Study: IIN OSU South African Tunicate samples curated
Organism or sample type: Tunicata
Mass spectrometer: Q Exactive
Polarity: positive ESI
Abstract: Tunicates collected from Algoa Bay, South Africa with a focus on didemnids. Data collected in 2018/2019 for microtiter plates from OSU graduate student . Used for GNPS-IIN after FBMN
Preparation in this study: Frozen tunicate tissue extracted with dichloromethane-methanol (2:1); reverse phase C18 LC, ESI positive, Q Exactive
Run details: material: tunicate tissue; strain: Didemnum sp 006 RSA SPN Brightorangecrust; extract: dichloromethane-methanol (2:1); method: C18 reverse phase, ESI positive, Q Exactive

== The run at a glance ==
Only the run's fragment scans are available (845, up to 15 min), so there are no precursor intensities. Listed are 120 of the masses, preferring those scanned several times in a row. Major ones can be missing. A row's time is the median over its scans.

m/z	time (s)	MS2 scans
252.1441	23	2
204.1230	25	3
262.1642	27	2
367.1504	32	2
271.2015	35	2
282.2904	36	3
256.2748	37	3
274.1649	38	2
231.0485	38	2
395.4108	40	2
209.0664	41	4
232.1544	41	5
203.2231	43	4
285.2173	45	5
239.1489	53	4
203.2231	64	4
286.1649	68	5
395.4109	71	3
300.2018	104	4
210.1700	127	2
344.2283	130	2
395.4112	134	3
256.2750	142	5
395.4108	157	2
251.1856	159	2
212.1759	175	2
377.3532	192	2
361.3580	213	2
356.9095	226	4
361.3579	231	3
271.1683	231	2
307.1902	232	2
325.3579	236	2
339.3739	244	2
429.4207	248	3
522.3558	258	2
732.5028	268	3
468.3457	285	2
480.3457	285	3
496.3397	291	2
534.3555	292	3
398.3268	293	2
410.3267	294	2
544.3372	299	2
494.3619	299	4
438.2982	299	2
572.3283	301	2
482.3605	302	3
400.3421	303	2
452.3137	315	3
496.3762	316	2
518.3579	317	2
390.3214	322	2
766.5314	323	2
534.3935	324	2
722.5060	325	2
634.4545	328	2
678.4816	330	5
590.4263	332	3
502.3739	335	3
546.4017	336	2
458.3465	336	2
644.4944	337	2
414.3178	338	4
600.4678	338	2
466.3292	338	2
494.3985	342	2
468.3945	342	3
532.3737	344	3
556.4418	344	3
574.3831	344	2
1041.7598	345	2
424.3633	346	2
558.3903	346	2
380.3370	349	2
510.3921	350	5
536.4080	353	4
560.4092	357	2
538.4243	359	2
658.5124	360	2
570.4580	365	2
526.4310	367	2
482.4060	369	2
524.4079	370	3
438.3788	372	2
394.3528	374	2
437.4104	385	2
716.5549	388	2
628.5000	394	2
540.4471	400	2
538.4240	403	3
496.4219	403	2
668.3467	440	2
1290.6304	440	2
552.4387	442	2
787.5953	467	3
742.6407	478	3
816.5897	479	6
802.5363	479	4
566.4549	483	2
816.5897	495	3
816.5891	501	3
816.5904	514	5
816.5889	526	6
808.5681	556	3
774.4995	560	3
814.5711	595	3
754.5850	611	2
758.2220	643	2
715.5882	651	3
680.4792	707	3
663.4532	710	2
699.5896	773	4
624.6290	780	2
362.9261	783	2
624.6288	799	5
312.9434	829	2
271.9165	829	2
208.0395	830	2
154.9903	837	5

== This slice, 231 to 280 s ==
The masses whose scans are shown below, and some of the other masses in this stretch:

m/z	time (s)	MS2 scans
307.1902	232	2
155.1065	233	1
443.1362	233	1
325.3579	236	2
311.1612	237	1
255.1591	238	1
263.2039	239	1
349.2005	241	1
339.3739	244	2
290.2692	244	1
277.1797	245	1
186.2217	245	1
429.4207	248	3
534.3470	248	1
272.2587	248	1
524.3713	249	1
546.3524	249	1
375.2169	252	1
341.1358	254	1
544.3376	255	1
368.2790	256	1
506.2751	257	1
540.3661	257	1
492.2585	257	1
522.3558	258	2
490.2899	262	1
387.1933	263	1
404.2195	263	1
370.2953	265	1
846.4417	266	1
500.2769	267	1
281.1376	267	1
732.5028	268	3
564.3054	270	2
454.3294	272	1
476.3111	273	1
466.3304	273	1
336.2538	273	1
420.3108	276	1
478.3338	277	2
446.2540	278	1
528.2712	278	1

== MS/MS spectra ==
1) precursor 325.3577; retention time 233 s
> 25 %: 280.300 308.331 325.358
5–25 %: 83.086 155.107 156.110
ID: Tentatively N-Oleyl-1,3-propanediamine, CCCCCCCCC=CCCCCCCCCNCCCN or a related isomer (C21H44N2, [M+H]+). Estimated probability 0.61.
Assigned peaks:
- 83.086: C6H11+
- 280.300: C19H38N+ loss of C2H7N
- 308.331: C21H42N+ loss of NH3
- 325.358: precursor

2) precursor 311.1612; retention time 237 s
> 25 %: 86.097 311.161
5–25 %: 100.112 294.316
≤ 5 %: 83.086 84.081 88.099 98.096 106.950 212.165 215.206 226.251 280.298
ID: Small ions: 100.112 C6H14N+, 98.096 C6H12N+, 86.097 C5H12N+, 84.081 C5H10N+, 83.086 C6H11+. Possible markers: 86.097 (leucine or isoleucine immonium). Formula: undetermined. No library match.

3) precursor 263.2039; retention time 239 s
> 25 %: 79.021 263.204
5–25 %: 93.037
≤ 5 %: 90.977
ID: Composition C14H31O2S+; not identified further. Estimated probability 0.94.
Assigned peaks:
- 79.021: C2H7OS+
- 93.037: C3H9OS+
- 263.204: precursor
Candidates for C14H31O2S [M]+, with the chance of each:
- 0.15 CCCCCCCCCCC(O)C[S+](C)(C)=O (in silico)
- 0.03 C[S+](C)(=O)CCCCCCCCCCCCO (in silico)
- 0.82 other

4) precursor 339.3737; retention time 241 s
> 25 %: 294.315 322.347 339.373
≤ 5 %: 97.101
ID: C22H47N2+; most likely C22H46N2 as [M+H]+. No structure assigned. Estimated probability 0.98. Likely class: Organonitrogen compounds.
Assigned peaks:
- 97.101: C7H13+
- 294.315: C20H40N+ loss of C2H7N
- 322.347: C22H44N+ loss of NH3
- 339.373: precursor
Candidates for C22H46N2 [M+H]+, with the chance of each:
- 0.13 CCCCCCCCC=CCCCCCCCCCNCCCN (in silico)
- 0.87 other

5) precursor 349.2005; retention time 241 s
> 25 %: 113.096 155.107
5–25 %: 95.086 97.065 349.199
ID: Ion formula probably C20H29O5+. Estimated probability 0.71.
Assigned peaks:
- 95.086: C7H11+
- 97.065: C6H9O+
- 113.096: C7H13O+
- 155.107: C9H15O2+
- 349.199: precursor
Candidates for C20H28O5 [M+H]+, with the chance of each:
- 0.09 Isocohumulone, CC(C)=CCC(=O)C1(O)C(O)=C(C(=O)C(C)C)C(=O)C1CC=C(C)C
- 0.03 CC12CCC(=O)C=C1CCC1C2CCC2(C(O)O)C(C(=O)O)CCC12
- 0.88 other

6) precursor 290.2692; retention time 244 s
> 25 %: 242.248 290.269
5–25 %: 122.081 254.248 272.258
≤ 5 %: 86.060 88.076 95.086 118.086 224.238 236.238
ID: C16H36NO3+; most likely C16H35NO3 as [M+H]+. No structure assigned. Estimated probability 0.96.
Assigned peaks:
- 86.060: C4H8NO+
- 88.076: C4H10NO+
- 95.086: C7H11+
- 118.086: C5H12NO2+
- 122.081: C4H12NO3+
- 224.238: C15H30N+
- 236.238: C16H30N+ loss of 3 H2O
- 242.248: C15H32NO+ loss of CH4O2
- 254.248: C16H32NO+ loss of 2 H2O
- 272.258: C16H34NO2+ loss of H2O
- 290.269: precursor

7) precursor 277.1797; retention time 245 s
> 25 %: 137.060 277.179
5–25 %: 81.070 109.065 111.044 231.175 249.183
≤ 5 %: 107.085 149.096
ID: Composition C17H25O3+; not identified further. Estimated probability 1.00.
Assigned peaks:
- 81.070: C6H9+
- 107.085: C8H11+
- 109.065: C7H9O+
- 111.044: C6H7O2+
- 137.060: C8H9O2+
- 149.096: C10H13O+
- 231.175: C16H23O+ loss of CH2O2
- 277.179: precursor

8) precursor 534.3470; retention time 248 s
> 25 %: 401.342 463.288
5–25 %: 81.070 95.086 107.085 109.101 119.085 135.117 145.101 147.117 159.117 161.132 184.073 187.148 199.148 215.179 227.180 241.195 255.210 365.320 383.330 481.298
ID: C27H52NO7S+; most likely C27H48O7S as [M+NH4]+. No structure assigned. Estimated probability 0.97.
Assigned peaks:
- 81.070: C6H9+
- 95.086: C7H11+
- 107.085: C8H11+
- 109.101: C8H13+
- 119.085: C9H11+
- 135.117: C10H15+
- 145.101: C11H13+
- 147.117: C11H15+
- 159.117: C12H15+
- 161.132: C12H17+
- 187.148: C14H19+
- 199.148: C15H19+
- 215.179: C16H23+
- 227.180: C17H23+
- 241.195: C18H25+
- 255.210: C19H27+
- 463.288: C27H43O4S+
- 481.298: C27H45O5S+ loss of 2 H2O + NH3
Candidates for C27H48O7S [M+NH4]+, with the chance of each:
- 0.13 CC(CCCC(C)C1CCC2C3C(O)CC4CC(O)CCC4(C)C3CC(O)C12C)COS(=O)(=O)O (in silico)
- 0.87 other

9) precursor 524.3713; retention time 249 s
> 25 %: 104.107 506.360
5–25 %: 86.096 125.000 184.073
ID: Composition C26H55NO7P+; not identified further. Estimated probability 1.00.
Assigned peaks:
- 86.096: C5H12N+
- 104.107: C5H14NO+
- 125.000: C2H6O4P+
- 184.073: C5H15NO4P+
- 506.360: C26H53NO6P+ loss of H2O

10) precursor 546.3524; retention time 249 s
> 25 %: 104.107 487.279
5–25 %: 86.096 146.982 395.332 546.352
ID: Tentatively the lipid LPC 18:0 (C26H54NO7P, [M+Na]+). Estimated probability 0.69.
Assigned peaks:
- 86.096: C5H12N+
- 104.107: C5H14NO+
- 146.982: C2H5NaO4P+
- 487.279: C23H45NaO7P+ loss of C3H9N
- 546.352: precursor

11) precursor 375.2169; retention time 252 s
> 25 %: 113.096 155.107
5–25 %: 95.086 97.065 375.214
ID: Ion formula probably C22H31O5+. Estimated probability 0.79.
Assigned peaks:
- 95.086: C7H11+
- 97.065: C6H9O+
- 113.096: C7H13O+
- 155.107: C9H15O2+
- 375.214: precursor

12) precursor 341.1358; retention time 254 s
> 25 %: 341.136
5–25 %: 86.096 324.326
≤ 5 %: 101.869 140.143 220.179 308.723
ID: Small ions: 140.143 C9H18N+, 86.096 C5H12N+. Possible markers: 86.096 (leucine or isoleucine immonium). Formula: undetermined. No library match.

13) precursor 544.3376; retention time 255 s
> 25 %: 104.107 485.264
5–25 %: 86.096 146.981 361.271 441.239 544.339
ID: [M+Na]+ of LPC 18:1, C26H52NO7P; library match, given at the level the spectrum supports.
Assigned peaks:
- 86.096: C5H12N+
- 104.107: C5H14NO+
- 146.981: C2H5NaO4P+
- 441.239: C21H39NaO6P+
- 485.264: C23H43NaO7P+ loss of C3H9N
- 544.339: precursor

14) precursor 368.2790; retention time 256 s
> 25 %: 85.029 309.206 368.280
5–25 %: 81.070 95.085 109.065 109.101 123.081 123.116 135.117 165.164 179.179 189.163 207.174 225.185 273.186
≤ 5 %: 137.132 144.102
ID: acylcarnitine; CAR 14:2; C21H37NO4; [M+H]+. Double-bond position and branching are not determined.
Assigned peaks:
- 81.070: C6H9+
- 85.029: C4H5O2+
- 95.085: C7H11+
- 109.065: C7H9O+
- 109.101: C8H13+
- 123.081: C8H11O+
- 123.116: C9H15+
- 135.117: C10H15+
- 137.132: C10H17+
- 144.102: C7H14NO2+
- 165.164: C12H21+
- 179.179: C13H23+
- 189.163: C14H21+
- 207.174: C14H23O+
- 225.185: C14H25O2+
- 273.186: C18H25O2+
- 309.206: C18H29O4+ loss of C3H9N
- 368.280: precursor

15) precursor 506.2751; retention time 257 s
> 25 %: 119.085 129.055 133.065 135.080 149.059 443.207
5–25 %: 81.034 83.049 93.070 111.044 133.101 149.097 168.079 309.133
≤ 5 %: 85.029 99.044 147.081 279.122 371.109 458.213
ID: Composition C27H40NO8+; not identified further. Estimated probability 0.97.
Assigned peaks:
- 81.034: C5H5O+
- 83.049: C5H7O+
- 85.029: C4H5O2+
- 93.070: C7H9+
- 99.044: C5H7O2+
- 111.044: C6H7O2+
- 119.085: C9H11+
- 129.055: C6H9O3+
- 133.065: C9H9O+
- 133.101: C10H13+
- 135.080: C9H11O+
- 147.081: C10H11O+
- 149.059: C9H9O2+
- 149.097: C10H13O+
- 279.122: C15H19O5+
- 309.133: C16H21O6+
- 443.207: C25H31O7+

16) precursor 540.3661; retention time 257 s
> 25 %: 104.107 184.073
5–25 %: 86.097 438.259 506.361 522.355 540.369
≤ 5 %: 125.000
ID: C26H55NO8P+; most likely C26H54NO8P as [M+H]+. No structure assigned. Estimated probability 0.91. Likely class: Glycerophospholipids.
Assigned peaks:
- 86.097: C5H12N+
- 104.107: C5H14NO+
- 125.000: C2H6O4P+
- 184.073: C5H15NO4P+
- 438.259: C20H41NO7P+
- 522.355: C26H53NO7P+ loss of H2O
- 540.369: precursor

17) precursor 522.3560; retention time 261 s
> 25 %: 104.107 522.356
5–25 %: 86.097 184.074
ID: Appears at about the same time as scan 13, and the two masses fit one molecule, C26H52NO7P, as [M+Na]+ there and [M+H]+ here. That would make the ion C26H53NO7P+.
Assigned peaks:
- 86.097: C5H12N+
- 104.107: C5H14NO+
- 184.074: C5H15NO4P+
- 522.356: precursor

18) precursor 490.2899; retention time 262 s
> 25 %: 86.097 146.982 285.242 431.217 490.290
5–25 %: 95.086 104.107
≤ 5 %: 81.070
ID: Tentatively the lipid LPC 14:0 (C22H46NO7P, [M+Na]+). Estimated probability 0.67.
Assigned peaks:
- 81.070: C6H9+
- 86.097: C5H12N+
- 95.086: C7H11+
- 104.107: C5H14NO+
- 146.982: C2H5NaO4P+
- 285.242: C17H33O3+
- 431.217: C19H37NaO7P+ loss of C3H9N
- 490.290: precursor

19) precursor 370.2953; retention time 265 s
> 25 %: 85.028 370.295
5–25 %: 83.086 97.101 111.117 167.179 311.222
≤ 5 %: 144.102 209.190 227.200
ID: Fragments are those of a acylcarnitine. Mass fits CAR 14:1, C21H39NO4, as [M+H]+.
Assigned peaks:
- 83.086: C6H11+
- 85.028: C4H5O2+
- 97.101: C7H13+
- 111.117: C8H15+
- 144.102: C7H14NO2+
- 167.179: C12H23+
- 209.190: C14H25O+
- 227.200: C14H27O2+
- 311.222: C18H31O4+ loss of C3H9N
- 370.295: precursor

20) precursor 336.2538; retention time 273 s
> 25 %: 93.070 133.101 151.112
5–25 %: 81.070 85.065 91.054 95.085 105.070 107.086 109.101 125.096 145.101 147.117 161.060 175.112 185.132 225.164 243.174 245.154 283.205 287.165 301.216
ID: C20H34NO3+; most likely C20H30O3 as [M+NH4]+. No structure assigned. Estimated probability 0.92.
Assigned peaks:
- 81.070: C6H9+
- 85.065: C5H9O+
- 91.054: C7H7+
- 93.070: C7H9+
- 95.085: C7H11+
- 105.070: C8H9+
- 107.086: C8H11+
- 109.101: C8H13+
- 125.096: C8H13O+
- 133.101: C10H13+
- 145.101: C11H13+
- 147.117: C11H15+
- 151.112: C10H15O+
- 161.060: C10H9O2+
- 175.112: C12H15O+
- 225.164: C17H21+
- 243.174: C17H23O+
- 283.205: C20H27O+ loss of 2 H2O + NH3
- 301.216: C20H29O2+ loss of H2O + NH3

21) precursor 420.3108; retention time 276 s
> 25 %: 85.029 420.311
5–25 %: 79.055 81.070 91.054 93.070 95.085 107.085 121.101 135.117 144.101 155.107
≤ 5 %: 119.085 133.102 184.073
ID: Composition C25H42NO4+; not identified further. Estimated probability 1.00.
Assigned peaks:
- 79.055: C6H7+
- 81.070: C6H9+
- 85.029: C4H5O2+
- 91.054: C7H7+
- 93.070: C7H9+
- 95.085: C7H11+
- 107.085: C8H11+
- 119.085: C9H11+
- 121.101: C9H13+
- 133.102: C10H13+
- 135.117: C10H15+
- 144.101: C7H14NO2+
- 155.107: C9H15O2+
- 420.311: precursor

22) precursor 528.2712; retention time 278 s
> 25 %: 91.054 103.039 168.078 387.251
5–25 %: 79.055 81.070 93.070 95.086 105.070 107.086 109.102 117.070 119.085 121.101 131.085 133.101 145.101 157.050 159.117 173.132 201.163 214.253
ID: C26H43NO8P+; most likely C26H42NO8P as [M+H]+. No structure assigned. Estimated probability 0.89. Likely class: Glycerophospholipids.
Assigned peaks:
- 79.055: C6H7+
- 81.070: C6H9+
- 91.054: C7H7+
- 93.070: C7H9+
- 95.086: C7H11+
- 103.039: C4H7O3+
- 105.070: C8H9+
- 107.086: C8H11+
- 109.102: C8H13+
- 117.070: C9H9+
- 119.085: C9H11+
- 121.101: C9H13+
- 131.085: C10H11+
- 133.101: C10H13+
- 145.101: C11H13+
- 157.050: C7H9O4+
- 159.117: C12H15+
- 168.078: C5H15NO3P+
- 173.132: C13H17+
- 201.163: C15H21+
- 214.253: C14H32N+

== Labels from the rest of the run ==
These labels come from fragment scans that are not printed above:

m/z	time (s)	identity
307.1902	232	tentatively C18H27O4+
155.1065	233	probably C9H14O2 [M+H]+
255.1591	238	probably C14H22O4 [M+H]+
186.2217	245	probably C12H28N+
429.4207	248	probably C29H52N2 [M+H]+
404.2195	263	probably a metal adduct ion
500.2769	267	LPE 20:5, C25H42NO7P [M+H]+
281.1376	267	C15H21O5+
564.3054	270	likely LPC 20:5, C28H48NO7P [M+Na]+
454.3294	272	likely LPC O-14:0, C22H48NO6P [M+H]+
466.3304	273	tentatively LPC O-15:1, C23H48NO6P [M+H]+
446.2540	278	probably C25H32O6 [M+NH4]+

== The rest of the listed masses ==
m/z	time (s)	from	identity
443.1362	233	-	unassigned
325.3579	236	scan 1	tentatively N-Oleyl-1,3-propanediamine or an isomer, C21H44N2 [M+H]+, usually a lab contaminant
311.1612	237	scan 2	unassigned
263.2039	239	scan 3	C14H31O2S+
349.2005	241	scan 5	tentatively C20H29O5+
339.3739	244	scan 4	probably C22H46N2 [M+H]+
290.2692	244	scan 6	probably C16H35NO3 [M+H]+
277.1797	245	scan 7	C17H25O3+
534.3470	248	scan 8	probably C27H48O7S [M+NH4]+
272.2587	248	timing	probably [M+H-H2O]+ of the molecule that gives 290.2692 (C16H35NO3)
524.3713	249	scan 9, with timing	probably [M+H]+ of the molecule that gives 546.3524 (tentatively LPC 18:0)
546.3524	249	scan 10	tentatively LPC 18:0, C26H54NO7P [M+Na]+
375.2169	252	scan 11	tentatively C22H31O5+
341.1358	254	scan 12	unassigned
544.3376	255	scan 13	putatively LPC 18:1, C26H52NO7P [M+Na]+
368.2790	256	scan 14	CAR 14:2, C21H37NO4 [M+H]+
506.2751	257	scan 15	C27H40NO8+
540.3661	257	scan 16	probably C26H54NO8P [M+H]+
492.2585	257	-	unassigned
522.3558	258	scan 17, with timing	probably [M+H]+ of the molecule that gives 544.3376 (putatively LPC 18:1)
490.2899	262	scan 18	tentatively LPC 14:0, C22H46NO7P [M+Na]+
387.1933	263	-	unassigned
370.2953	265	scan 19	CAR 14:1, C21H39NO4 [M+H]+
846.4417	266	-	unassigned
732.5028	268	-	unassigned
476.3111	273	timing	probably [M+Na]+ of the molecule that gives 454.3294 (likely LPC O-14:0)
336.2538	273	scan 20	probably C20H30O3 [M+NH4]+
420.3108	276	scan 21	C25H42NO4+
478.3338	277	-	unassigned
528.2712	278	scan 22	probably C26H42NO8P [M+H]+

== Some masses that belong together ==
- At 244 s, 2 masses probably come from one molecule, C16H35NO3: 290.2692 [M+H]+ and 272.2587 [M+H-H2O]+.
- At 249 s, 2 masses probably come from one molecule, tentatively LPC 18:0 (C26H54NO7P): 546.3524 [M+Na]+ and 524.3713 [M+H]+.
- At 255 s, 2 masses probably come from one molecule, putatively LPC 18:1 (C26H52NO7P): 544.3376 [M+Na]+ and 522.3558 [M+H]+.
- At 272 s, 2 masses probably come from one molecule, likely LPC O-14:0 (C22H48NO6P): 454.3294 [M+H]+ and 476.3111 [M+Na]+.